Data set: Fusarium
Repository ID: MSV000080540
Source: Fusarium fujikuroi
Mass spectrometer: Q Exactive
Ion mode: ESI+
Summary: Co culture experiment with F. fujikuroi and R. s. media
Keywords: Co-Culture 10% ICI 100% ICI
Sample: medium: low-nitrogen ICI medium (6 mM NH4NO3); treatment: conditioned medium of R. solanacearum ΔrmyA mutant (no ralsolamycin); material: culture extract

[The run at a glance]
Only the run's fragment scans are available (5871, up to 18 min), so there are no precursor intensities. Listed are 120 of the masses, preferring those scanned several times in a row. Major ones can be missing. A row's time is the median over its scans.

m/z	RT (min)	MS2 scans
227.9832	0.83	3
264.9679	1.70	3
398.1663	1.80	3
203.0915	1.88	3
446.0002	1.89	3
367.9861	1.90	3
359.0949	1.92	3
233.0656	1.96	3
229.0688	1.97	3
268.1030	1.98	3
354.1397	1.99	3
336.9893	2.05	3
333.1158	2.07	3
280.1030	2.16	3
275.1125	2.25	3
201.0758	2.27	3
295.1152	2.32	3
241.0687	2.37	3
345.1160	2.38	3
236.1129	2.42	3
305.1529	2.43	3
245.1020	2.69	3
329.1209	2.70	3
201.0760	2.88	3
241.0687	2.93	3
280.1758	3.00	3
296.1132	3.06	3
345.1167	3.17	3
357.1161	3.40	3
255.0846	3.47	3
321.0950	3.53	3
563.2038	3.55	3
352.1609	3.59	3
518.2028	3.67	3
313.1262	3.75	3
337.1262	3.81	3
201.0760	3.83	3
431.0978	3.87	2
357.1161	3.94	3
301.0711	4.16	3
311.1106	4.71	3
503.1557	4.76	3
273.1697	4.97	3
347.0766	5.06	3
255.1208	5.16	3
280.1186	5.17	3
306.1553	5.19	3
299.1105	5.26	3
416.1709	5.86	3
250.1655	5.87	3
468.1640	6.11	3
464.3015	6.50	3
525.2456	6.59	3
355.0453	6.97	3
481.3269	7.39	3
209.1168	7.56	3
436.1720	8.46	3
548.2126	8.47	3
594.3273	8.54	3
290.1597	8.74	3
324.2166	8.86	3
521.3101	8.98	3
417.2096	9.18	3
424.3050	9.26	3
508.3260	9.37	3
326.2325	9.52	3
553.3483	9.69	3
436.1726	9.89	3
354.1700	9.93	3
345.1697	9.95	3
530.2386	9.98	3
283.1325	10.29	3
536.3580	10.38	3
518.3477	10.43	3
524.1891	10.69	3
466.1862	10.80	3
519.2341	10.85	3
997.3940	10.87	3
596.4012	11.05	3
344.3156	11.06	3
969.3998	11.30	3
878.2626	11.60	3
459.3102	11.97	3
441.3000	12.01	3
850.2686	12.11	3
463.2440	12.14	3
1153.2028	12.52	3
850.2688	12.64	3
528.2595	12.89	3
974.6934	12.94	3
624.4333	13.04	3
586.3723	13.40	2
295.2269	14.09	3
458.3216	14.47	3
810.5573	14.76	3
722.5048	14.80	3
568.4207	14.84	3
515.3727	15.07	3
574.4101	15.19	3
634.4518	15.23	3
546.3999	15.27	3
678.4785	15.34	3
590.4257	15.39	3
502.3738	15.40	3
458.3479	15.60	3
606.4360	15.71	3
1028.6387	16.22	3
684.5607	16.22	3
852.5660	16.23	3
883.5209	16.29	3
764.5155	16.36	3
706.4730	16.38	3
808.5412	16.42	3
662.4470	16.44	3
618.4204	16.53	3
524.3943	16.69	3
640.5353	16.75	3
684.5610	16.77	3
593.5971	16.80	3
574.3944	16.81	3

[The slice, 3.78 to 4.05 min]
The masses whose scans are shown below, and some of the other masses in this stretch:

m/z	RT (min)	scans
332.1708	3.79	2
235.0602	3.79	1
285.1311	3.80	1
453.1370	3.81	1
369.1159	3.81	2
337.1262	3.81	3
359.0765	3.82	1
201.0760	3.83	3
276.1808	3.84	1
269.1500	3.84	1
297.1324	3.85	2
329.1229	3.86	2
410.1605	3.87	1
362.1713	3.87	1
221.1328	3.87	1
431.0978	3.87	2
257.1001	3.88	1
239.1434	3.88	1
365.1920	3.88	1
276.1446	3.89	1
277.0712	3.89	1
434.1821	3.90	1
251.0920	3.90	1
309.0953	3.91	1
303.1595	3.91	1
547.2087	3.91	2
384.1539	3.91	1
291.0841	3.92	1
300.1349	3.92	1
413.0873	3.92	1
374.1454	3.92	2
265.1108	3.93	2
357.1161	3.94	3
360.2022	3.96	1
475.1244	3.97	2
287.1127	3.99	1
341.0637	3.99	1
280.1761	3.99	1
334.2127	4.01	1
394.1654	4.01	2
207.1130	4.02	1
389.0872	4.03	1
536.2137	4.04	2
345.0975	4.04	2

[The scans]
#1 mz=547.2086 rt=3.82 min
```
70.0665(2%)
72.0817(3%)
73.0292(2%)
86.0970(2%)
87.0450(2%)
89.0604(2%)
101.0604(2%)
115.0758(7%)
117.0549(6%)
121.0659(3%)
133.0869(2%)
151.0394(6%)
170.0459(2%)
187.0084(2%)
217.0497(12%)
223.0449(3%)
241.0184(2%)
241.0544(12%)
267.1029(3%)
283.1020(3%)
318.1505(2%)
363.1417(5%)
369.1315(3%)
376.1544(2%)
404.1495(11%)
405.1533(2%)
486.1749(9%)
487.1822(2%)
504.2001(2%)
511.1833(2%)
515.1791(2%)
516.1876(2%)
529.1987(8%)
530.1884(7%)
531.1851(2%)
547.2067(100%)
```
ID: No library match. No confident formula. Losses from the precursor: H2O to 529.1987. By mass alone: 133.0869 C6H13O3+, 121.0659 C8H9O+, 117.0549 C5H9O3+, 115.0758 C6H11O2+, 101.0604 C5H9O2+, 89.0604 C4H9O2+, 87.0450 C4H7O2+, 86.0970 C5H12N+, 73.0292 C3H5O2+, 72.0817 C4H10N+.

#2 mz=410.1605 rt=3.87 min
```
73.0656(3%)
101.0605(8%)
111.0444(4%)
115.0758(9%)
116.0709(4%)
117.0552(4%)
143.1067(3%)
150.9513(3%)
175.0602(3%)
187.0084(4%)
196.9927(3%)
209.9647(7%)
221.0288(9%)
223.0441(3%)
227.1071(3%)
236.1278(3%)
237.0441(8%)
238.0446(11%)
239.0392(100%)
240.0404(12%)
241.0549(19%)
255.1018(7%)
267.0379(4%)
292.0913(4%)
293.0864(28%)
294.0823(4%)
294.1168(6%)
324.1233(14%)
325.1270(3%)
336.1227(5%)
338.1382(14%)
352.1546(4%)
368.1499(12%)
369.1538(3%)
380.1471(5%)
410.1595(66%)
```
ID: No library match. No confident formula. By mass alone: 115.0758 C6H11O2+, 101.0605 C5H9O2+.

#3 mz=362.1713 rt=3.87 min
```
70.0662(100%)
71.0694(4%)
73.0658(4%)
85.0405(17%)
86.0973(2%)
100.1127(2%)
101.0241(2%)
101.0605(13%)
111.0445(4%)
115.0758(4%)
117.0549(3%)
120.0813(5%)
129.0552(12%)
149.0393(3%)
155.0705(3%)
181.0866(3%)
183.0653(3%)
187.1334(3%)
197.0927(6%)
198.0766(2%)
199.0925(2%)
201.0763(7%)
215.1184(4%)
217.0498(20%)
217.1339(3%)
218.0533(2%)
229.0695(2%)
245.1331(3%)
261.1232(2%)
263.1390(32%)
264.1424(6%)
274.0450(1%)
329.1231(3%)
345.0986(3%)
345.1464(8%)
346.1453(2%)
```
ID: Ion C18H24N3O5+, likely [M+H]+ of C18H23N3O5; structure open.
Peaks: 345.1464 = C18H21N2O5+ (NH3 lost) | 263.1390 = C14H19N2O3+ (C4H5NO2 lost) | 217.0498 = C12H9O4+ (C6H15N3O lost) | 201.0763 = C9H13O5+ (C9H11N3 lost) | 197.0927 = C9H13N2O3+ (C9H11NO2 lost) | 129.0552 = C6H9O3+ | 120.0813 = C8H10N+ | 101.0605 = C5H9O2+ | 85.0405 = C3H5N2O+ | 70.0662 = C4H8N+

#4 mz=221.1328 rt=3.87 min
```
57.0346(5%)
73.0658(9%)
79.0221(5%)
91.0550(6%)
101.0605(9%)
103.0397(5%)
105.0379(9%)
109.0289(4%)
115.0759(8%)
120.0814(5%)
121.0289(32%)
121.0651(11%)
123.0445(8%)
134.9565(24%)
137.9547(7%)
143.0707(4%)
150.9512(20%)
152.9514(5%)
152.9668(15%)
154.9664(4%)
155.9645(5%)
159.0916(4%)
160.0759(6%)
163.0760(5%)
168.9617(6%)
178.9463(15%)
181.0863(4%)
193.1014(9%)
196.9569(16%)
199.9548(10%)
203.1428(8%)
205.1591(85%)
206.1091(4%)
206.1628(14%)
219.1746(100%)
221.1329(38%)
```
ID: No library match. No confident formula. By mass alone: 115.0759 C6H11O2+, 101.0605 C5H9O2+, 91.0550 C7H7+, 73.0658 C4H9O+.

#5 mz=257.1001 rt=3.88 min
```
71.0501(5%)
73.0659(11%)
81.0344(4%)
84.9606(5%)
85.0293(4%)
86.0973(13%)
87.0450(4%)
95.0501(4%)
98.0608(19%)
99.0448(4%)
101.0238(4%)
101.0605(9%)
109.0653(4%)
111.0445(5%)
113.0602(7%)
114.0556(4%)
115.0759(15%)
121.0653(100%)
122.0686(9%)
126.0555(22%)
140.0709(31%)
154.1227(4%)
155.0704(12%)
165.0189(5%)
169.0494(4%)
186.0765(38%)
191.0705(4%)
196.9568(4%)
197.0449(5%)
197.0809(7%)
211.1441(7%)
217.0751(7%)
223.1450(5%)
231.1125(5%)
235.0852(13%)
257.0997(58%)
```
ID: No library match. No confident formula. By mass alone: 126.0555 C6H8NO2+, 121.0653 C8H9O+, 115.0759 C6H11O2+, 113.0602 C6H9O2+, 101.0605 C5H9O2+, 98.0608 C5H8NO+, 86.0973 C5H12N+.

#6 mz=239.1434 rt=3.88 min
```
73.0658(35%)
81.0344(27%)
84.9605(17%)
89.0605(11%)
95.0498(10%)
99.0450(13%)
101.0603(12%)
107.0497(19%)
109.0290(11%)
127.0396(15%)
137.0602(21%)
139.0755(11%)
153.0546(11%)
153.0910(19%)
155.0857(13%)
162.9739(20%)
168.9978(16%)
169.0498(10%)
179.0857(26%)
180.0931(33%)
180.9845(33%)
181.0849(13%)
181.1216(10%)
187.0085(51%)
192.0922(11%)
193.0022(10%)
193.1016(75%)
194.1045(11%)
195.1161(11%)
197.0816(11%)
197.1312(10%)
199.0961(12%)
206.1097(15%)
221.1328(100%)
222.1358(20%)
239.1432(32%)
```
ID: Ion formula probably C17H19O+.

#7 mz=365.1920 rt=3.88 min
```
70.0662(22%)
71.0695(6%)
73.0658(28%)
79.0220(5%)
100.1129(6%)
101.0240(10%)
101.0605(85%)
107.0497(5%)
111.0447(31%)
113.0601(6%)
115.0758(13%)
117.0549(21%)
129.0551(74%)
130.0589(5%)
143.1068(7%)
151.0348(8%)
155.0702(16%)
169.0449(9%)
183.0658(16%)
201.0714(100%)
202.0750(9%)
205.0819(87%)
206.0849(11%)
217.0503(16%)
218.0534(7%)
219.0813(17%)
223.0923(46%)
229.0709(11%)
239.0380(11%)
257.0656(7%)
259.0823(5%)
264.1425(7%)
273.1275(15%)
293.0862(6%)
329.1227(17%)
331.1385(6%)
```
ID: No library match. No confident formula. By mass alone: 129.0551 C6H9O3+, 117.0549 C5H9O3+, 115.0758 C6H11O2+, 113.0601 C6H9O2+, 111.0447 C6H7O2+, 101.0605 C5H9O2+, 101.0240 C4H5O3+, 100.1129 C6H14N+, 73.0658 C4H9O+.

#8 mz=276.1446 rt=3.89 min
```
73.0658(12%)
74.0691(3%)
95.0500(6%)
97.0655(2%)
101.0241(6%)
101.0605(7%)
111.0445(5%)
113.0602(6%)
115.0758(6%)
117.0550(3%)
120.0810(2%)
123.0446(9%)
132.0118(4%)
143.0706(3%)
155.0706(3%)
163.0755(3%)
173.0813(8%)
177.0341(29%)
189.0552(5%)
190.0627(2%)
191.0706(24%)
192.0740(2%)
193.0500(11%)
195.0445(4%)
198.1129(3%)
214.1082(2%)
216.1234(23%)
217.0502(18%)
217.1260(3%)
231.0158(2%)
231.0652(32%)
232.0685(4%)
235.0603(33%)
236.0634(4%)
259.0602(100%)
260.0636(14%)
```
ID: Ion formula probably C12H22NO6+. The call may need more than this one scan. Much of the strong signal is not assigned to this ion.

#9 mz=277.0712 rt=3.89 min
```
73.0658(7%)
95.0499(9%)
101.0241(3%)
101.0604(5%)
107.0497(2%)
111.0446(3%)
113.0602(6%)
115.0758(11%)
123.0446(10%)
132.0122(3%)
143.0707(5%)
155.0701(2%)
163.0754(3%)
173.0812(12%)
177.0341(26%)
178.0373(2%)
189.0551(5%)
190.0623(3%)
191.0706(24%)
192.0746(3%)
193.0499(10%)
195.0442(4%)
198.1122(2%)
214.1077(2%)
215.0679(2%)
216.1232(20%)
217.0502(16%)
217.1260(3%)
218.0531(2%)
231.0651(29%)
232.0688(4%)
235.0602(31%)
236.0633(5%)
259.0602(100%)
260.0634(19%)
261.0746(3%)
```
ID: Ion C14H13O6+, likely [M+H]+ of C14H12O6; structure open.
Peaks: 259.0602 = C14H11O5+ (H2O lost) | 235.0602 = C12H11O5+ (C2H2O lost) | 231.0651 = C13H11O4+ (CH2O2 lost) | 217.0502 = C12H9O4+ (C2H4O2 lost) | 195.0442 = C13H7O2+ | 193.0499 = C10H9O4+ (C4H4O2 lost) | 191.0706 = C11H11O3+ (C3H2O3 lost) | 189.0551 = C11H9O3+ (C3H4O3 lost) | 123.0446 = C7H7O2+ (C7H6O4 lost) | 113.0602 = C6H9O2+ (C8H4O4 lost) | 95.0499 = C6H7O+ (C8H6O5 lost)

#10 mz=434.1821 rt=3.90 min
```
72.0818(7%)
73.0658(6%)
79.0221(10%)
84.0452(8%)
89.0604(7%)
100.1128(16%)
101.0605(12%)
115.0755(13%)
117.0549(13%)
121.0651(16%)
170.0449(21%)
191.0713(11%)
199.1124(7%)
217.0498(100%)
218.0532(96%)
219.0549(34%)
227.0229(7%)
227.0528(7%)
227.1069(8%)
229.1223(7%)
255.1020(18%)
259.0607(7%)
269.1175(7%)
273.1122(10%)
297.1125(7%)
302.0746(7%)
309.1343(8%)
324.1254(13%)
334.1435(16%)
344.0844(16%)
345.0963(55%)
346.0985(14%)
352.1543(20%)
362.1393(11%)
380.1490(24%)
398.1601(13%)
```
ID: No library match. No confident formula. By mass alone: 121.0651 C8H9O+, 117.0549 C5H9O3+, 101.0605 C5H9O2+, 100.1128 C6H14N+, 89.0604 C4H9O2+, 84.0452 C4H6NO+, 73.0658 C4H9O+.

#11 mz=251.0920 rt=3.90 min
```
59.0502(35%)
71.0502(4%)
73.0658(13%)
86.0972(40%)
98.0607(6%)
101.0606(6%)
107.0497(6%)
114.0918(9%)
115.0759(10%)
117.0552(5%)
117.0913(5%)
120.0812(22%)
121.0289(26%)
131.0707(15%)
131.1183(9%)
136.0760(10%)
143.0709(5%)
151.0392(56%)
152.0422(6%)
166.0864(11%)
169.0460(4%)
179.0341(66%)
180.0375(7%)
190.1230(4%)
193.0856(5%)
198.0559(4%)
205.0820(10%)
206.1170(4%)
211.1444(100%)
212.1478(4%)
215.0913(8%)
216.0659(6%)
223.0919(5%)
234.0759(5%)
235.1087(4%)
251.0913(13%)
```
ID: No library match. No confident formula. By mass alone: 143.0709 C7H11O3+, 131.1183 C6H15N2O+, 131.0707 C6H11O3+, 120.0812 C8H10N+, 115.0759 C6H11O2+, 114.0918 C6H12NO+, 107.0497 C7H7O+, 101.0606 C5H9O2+, 98.0607 C5H8NO+, 86.0972 C5H12N+, 73.0658 C4H9O+.

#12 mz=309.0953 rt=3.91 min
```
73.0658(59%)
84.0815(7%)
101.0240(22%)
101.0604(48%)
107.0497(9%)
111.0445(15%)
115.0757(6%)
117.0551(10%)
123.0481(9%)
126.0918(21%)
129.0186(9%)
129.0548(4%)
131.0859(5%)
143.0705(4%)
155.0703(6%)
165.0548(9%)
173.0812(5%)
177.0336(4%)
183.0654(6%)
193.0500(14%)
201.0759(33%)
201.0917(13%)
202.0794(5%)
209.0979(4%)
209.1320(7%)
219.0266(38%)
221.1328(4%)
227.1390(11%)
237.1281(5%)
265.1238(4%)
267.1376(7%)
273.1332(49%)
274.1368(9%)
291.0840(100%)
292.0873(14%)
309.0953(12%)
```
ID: Ion formula probably C13H18NaO7+. This ion alone may not settle the call.
Peaks: 309.0953 = C13H18NaO7+ precursor | 291.0840 = C13H16NaO6+ (H2O lost) | 219.0266 = C9H8NaO5+ (C4H10O2 lost) | 201.0759 = C9H13O5+ (C4H5NaO2 lost) | 193.0500 = C10H9O4+ | 183.0654 = C9H11O4+ (C4H7NaO3 lost) | 173.0812 = C8H13O4+ (C5H5NaO3 lost) | 165.0548 = C9H9O3+ (C4H9NaO4 lost) | 155.0703 = C8H11O3+ (C5H7NaO4 lost) | 143.0705 = C7H11O3+ (C6H7NaO4 lost) | 131.0859 = C10H11+ (C3H7NaO7 lost) | 129.0548 = C6H9O3+ (C7H9NaO4 lost) | 129.0186 = C5H5O4+ (C8H13NaO3 lost) | 117.0551 = C5H9O3+ (C8H9NaO4 lost) | 115.0757 = C6H11O2+ (C7H7NaO5 lost) | 111.0445 = C6H7O2+ (C7H11NaO5 lost) | 107.0497 = C7H7O+ | 101.0604 = C5H9O2+ | 101.0240 = C4H5O3+ | 73.0658 = C4H9O+

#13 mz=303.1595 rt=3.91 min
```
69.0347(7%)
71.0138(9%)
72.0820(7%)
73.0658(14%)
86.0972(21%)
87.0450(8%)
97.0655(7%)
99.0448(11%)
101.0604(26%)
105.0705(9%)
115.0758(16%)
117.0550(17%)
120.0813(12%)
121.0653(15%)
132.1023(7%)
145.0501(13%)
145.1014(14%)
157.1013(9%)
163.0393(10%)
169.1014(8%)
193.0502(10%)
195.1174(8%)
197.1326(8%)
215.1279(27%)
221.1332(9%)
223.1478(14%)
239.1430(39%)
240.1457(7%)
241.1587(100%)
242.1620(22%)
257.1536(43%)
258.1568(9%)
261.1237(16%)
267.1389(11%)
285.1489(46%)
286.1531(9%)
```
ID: Precursor ion composition C18H23O4+; no structure assigned.
Peaks: 285.1489 = C18H21O3+ (H2O lost) | 267.1389 = C18H19O2+ (2 H2O lost) | 257.1536 = C17H21O2+ (CH2O2 lost) | 241.1587 = C17H21O+ (CH2O3 lost) | 239.1430 = C17H19O+ (CH2O2 + H2O lost) | 221.1332 = C17H17+ | 215.1279 = C11H19O4+ (C7H4 lost) | 197.1326 = C15H17+ (C3H6O4 lost) | 195.1174 = C15H15+ (C3H8O4 lost) | 193.0502 = C10H9O4+ (C8H14 lost) | 169.1014 = C13H13+ (C5H10O4 lost) | 163.0393 = C9H7O3+ (C9H16O lost) | 157.1013 = C12H13+ (C6H10O4 lost) | 145.1014 = C11H13+ (C7H10O4 lost) | 145.0501 = C6H9O4+ (C12H14 lost) | 121.0653 = C8H9O+ (C10H14O3 lost) | 117.0550 = C5H9O3+ (C13H14O lost) | 115.0758 = C6H11O2+ (C12H12O2 lost) | 105.0705 = C8H9+ (C10H14O4 lost) | 101.0604 = C5H9O2+ | 99.0448 = C5H7O2+ | 97.0655 = C6H9O+ | 87.0450 = C4H7O2+ | 73.0658 = C4H9O+ | 71.0138 = C3H3O2+ | 69.0347 = C4H5O+

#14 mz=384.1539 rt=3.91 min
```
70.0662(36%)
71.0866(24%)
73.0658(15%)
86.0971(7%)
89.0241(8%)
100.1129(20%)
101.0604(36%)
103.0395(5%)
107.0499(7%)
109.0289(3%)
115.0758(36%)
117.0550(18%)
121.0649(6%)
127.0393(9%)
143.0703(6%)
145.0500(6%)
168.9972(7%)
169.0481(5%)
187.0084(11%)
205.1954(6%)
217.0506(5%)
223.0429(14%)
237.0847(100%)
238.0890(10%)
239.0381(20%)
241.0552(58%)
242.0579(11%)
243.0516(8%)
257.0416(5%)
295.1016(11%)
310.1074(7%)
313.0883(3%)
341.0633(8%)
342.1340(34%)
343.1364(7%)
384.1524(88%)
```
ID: Comes out with scan 3, and together they fit one molecule, C18H23N3O5, as [M+H]+ there and [M+Na]+ here. The ion is then C18H23N3NaO5+.
Peaks: 384.1524 = C18H23N3NaO5+ precursor | 342.1340 = C17H21NNaO5+ (CH2N2 lost) | 237.0847 = C9H14N2NaO4+ (C9H9NO lost) | 217.0506 = C12H9O4+ (C6H14N3NaO lost) | 169.0481 = C6H10NaO4+ | 145.0500 = C6H9O4+ | 143.0703 = C7H11O3+ | 127.0393 = C6H7O3+ | 121.0649 = C8H9O+ | 117.0550 = C5H9O3+ | 115.0758 = C6H11O2+ | 107.0499 = C7H7O+ | 103.0395 = C4H7O3+ | 101.0604 = C5H9O2+ | 100.1129 = C6H14N+ | 89.0241 = C3H5O3+ | 86.0971 = C5H12N+ | 73.0658 = C4H9O+ | 71.0866 = C5H11+ | 70.0662 = C4H8N+

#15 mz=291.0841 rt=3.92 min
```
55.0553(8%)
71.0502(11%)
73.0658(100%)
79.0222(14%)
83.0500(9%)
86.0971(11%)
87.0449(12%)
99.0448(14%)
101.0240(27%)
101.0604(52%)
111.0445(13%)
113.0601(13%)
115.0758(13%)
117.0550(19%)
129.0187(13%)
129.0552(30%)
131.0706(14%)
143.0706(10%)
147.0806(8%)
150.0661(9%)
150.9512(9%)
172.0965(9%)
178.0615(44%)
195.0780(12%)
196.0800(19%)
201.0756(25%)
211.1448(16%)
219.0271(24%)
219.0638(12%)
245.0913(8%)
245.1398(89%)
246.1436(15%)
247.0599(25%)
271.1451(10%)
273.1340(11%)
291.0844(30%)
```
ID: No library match. No confident formula. By mass alone: 143.0706 C7H11O3+, 129.0552 C6H9O3+, 117.0550 C5H9O3+, 115.0758 C6H11O2+, 113.0601 C6H9O2+, 111.0445 C6H7O2+, 101.0604 C5H9O2+, 101.0240 C4H5O3+, 99.0448 C5H7O2+, 87.0449 C4H7O2+, 86.0971 C5H12N+, 83.0500 C5H7O+, 73.0658 C4H9O+, 71.0502 C4H7O+.

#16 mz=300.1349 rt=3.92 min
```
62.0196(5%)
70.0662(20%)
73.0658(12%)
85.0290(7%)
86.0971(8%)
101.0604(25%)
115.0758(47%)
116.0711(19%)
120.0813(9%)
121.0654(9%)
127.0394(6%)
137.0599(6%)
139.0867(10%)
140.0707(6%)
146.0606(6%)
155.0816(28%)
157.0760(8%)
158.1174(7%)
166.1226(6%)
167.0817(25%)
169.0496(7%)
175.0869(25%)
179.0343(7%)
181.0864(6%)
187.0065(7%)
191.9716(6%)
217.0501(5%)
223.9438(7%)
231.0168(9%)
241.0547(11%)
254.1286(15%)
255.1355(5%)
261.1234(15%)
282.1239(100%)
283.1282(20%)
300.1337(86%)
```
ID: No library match. Ranked ion formulas (unconfirmed): C16H18N3O3+, score 0.76. Top candidate: [M+H]+ of C16H17N3O3. If C16H18N3O3+: peaks explained: 282.1239 C16H16N3O2+, 261.1234 C14H17N2O3+, 254.1286 C15H16N3O+, 181.0864 C10H13O3+, 175.0869 C10H11N2O+, 167.0817 C8H11N2O2+, 157.0760 C10H9N2+, 155.0816 C7H11N2O2+, 146.0606 C9H8NO+, 140.0707 C7H10NO2+, 139.0867 C7H11N2O+, 137.0599 C8H9O2+, 127.0394 C6H7O3+, 121.0654 C8H9O+, 120.0813 C8H10N+, 116.0711 C5H10NO2+, 115.0758 C6H11O2+, 101.0604 C5H9O2+, 86.0971 C5H12N+, 85.0290 C4H5O2+, 73.0658 C4H9O+, 70.0662 C4H8N+.

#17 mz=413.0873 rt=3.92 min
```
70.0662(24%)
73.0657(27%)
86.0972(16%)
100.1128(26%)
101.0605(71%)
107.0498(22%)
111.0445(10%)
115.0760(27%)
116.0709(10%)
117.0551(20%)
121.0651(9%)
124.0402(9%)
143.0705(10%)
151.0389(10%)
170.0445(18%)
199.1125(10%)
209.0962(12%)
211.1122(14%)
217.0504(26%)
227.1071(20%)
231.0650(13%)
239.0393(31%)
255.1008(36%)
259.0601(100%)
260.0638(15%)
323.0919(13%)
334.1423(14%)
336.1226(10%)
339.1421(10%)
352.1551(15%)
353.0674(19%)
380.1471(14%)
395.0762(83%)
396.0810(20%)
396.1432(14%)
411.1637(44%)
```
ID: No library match. Ranked ion formulas (unconfirmed): C13H21N2O11S+, score 0.12. Losses from the precursor: C2H4O2 to 353.0674. By mass alone: 124.0402 C6H6NO2+, 121.0651 C8H9O+, 117.0551 C5H9O3+, 116.0709 C5H10NO2+, 115.0760 C6H11O2+, 111.0445 C6H7O2+, 107.0498 C7H7O+, 101.0605 C5H9O2+, 100.1128 C6H14N+, 86.0972 C5H12N+, 73.0657 C4H9O+.

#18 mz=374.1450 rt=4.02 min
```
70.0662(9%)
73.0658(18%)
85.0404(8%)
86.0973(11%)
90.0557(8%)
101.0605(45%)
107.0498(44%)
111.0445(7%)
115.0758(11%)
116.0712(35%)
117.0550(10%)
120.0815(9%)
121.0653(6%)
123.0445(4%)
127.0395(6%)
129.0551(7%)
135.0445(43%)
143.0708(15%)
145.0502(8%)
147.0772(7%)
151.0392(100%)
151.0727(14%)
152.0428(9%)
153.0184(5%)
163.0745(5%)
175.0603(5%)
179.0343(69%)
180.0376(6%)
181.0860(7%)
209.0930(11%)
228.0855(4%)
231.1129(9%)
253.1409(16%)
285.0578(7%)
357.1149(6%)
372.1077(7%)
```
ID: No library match. Ranked ion formulas (unconfirmed): C13H26N3NaO6P+, score 0.40. By mass alone: 147.0772 C5H11N2O3+, 145.0502 C6H9O4+, 143.0708 C7H11O3+, 129.0551 C6H9O3+, 127.0395 C6H7O3+, 121.0653 C8H9O+, 120.0815 C8H10N+, 117.0550 C5H9O3+, 116.0712 C5H10NO2+, 115.0758 C6H11O2+, 111.0445 C6H7O2+, 107.0498 C7H7O+, 101.0605 C5H9O2+, 90.0557 C3H8NO2+, 86.0973 C5H12N+, 85.0404 C3H5N2O+, 73.0658 C4H9O+.

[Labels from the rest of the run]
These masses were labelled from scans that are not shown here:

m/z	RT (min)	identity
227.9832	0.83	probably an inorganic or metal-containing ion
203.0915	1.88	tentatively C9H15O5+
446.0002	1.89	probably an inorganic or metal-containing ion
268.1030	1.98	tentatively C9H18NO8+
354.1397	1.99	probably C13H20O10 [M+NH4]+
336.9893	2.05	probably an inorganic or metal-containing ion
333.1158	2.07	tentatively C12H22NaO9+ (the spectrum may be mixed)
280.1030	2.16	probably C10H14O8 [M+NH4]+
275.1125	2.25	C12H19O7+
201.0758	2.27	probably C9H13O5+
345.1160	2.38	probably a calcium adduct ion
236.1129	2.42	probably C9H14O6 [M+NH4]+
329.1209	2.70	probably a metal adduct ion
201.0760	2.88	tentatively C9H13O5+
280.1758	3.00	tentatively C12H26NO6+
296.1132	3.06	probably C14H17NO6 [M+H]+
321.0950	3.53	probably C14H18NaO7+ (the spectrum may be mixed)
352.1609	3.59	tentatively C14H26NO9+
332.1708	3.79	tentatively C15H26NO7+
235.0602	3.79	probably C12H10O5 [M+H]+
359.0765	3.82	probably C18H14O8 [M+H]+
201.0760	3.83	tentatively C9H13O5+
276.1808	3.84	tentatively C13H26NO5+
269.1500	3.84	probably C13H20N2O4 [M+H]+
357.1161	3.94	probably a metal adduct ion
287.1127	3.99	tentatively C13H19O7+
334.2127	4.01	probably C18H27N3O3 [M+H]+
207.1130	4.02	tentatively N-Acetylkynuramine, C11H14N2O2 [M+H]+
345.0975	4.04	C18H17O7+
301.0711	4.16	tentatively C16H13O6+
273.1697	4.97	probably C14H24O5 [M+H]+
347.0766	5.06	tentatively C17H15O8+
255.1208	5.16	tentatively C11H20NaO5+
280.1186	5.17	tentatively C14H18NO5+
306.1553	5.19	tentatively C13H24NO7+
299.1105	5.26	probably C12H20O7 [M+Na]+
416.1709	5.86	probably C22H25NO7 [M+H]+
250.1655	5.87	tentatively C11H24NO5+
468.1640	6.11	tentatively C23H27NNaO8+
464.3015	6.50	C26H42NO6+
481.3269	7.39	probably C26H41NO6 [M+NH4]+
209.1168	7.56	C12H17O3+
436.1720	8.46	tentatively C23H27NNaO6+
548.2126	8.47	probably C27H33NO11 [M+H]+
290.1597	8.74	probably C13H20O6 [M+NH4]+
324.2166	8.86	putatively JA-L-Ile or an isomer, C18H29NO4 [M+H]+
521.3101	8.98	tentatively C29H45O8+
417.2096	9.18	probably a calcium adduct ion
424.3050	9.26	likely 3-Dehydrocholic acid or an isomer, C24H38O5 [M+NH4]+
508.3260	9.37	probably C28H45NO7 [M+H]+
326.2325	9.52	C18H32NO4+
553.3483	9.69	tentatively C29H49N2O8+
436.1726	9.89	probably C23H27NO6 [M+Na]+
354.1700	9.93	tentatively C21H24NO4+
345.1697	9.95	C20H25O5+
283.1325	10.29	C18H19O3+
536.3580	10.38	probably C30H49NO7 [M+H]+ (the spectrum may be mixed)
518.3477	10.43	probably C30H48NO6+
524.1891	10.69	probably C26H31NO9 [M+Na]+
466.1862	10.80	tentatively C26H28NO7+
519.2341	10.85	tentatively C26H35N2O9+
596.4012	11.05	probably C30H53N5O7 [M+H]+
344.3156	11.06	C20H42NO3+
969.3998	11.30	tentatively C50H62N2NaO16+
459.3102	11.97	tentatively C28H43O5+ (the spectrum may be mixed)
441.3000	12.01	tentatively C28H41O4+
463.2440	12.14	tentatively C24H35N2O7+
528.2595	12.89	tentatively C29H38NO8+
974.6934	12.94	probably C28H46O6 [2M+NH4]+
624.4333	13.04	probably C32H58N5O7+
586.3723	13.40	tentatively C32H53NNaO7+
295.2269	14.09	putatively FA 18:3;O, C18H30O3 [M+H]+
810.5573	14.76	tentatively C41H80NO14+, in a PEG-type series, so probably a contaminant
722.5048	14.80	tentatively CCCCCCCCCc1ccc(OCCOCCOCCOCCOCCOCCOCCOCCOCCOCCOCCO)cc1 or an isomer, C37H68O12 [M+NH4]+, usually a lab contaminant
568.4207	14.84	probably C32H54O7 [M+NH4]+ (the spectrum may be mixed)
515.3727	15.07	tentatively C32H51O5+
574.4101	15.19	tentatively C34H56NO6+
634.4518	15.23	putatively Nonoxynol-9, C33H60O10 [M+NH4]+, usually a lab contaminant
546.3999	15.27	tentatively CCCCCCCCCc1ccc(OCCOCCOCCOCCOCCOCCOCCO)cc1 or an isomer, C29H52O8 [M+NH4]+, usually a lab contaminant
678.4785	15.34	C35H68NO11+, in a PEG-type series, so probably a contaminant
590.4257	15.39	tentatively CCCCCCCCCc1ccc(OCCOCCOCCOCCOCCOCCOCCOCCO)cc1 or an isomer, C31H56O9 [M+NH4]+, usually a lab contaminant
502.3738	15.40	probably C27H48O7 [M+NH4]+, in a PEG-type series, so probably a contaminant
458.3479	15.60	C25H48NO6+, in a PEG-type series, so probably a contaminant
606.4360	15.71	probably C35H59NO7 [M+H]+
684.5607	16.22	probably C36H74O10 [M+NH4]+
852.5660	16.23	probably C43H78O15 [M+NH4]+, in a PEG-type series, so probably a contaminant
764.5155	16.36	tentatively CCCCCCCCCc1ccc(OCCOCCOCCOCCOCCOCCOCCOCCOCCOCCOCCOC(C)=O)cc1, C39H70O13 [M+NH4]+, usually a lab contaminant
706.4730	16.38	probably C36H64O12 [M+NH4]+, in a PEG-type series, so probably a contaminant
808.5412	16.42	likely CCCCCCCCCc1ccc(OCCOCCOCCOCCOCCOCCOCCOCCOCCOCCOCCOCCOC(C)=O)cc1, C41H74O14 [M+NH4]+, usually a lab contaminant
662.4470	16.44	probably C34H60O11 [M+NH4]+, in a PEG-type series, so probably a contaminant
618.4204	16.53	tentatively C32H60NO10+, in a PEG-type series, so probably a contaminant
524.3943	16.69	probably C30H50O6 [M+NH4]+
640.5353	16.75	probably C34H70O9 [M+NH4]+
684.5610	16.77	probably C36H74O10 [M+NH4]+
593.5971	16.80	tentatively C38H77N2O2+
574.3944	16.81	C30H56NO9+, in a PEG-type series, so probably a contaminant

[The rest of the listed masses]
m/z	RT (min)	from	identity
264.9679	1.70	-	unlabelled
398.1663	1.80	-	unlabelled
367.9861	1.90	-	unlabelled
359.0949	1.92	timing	probably [M+Na]+ of the molecule that gives 354.1397 (C13H20O10)
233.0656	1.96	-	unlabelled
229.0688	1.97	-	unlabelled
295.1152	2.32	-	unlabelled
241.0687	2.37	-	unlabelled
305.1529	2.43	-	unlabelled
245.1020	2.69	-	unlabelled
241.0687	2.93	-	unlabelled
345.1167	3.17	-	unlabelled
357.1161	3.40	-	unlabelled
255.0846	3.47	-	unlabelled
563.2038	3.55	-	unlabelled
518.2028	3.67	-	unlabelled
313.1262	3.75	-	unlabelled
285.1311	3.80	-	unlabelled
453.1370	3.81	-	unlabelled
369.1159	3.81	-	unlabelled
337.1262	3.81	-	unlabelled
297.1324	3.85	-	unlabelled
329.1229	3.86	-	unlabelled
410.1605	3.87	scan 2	unlabelled
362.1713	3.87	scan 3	probably C18H23N3O5 [M+H]+
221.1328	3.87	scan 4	unlabelled
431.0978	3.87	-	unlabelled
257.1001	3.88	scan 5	unlabelled
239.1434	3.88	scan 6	tentatively C17H19O+
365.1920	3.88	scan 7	unlabelled
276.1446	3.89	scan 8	tentatively C12H22NO6+ (the spectrum may be mixed)
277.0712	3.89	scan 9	probably C14H12O6 [M+H]+
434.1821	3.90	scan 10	unlabelled
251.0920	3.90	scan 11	unlabelled
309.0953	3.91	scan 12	tentatively C13H18NaO7+
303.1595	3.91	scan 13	C18H23O4+
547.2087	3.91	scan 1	unlabelled
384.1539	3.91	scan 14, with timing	probably [M+Na]+ of the molecule that gives 362.1713 (C18H23N3O5)
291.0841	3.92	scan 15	unlabelled
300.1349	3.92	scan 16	unlabelled
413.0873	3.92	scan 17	unlabelled
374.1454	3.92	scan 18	unlabelled
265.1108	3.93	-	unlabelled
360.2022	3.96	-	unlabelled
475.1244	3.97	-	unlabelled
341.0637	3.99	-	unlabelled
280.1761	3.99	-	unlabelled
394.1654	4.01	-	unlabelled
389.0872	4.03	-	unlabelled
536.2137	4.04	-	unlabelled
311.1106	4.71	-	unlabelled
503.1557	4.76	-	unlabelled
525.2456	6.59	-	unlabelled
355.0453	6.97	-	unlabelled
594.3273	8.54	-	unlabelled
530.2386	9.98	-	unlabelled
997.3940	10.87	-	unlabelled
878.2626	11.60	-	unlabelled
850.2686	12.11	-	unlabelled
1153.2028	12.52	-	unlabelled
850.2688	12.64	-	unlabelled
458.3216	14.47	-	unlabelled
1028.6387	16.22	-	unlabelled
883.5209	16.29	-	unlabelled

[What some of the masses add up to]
- At 1.99 min, 2 masses probably come from one molecule, C13H20O10: 354.1397 [M+NH4]+ and 359.0949 [M+Na]+.
- At 3.87 min, 2 masses probably come from one molecule, C18H23N3O5: 362.1713 [M+H]+ and 384.1539 [M+Na]+.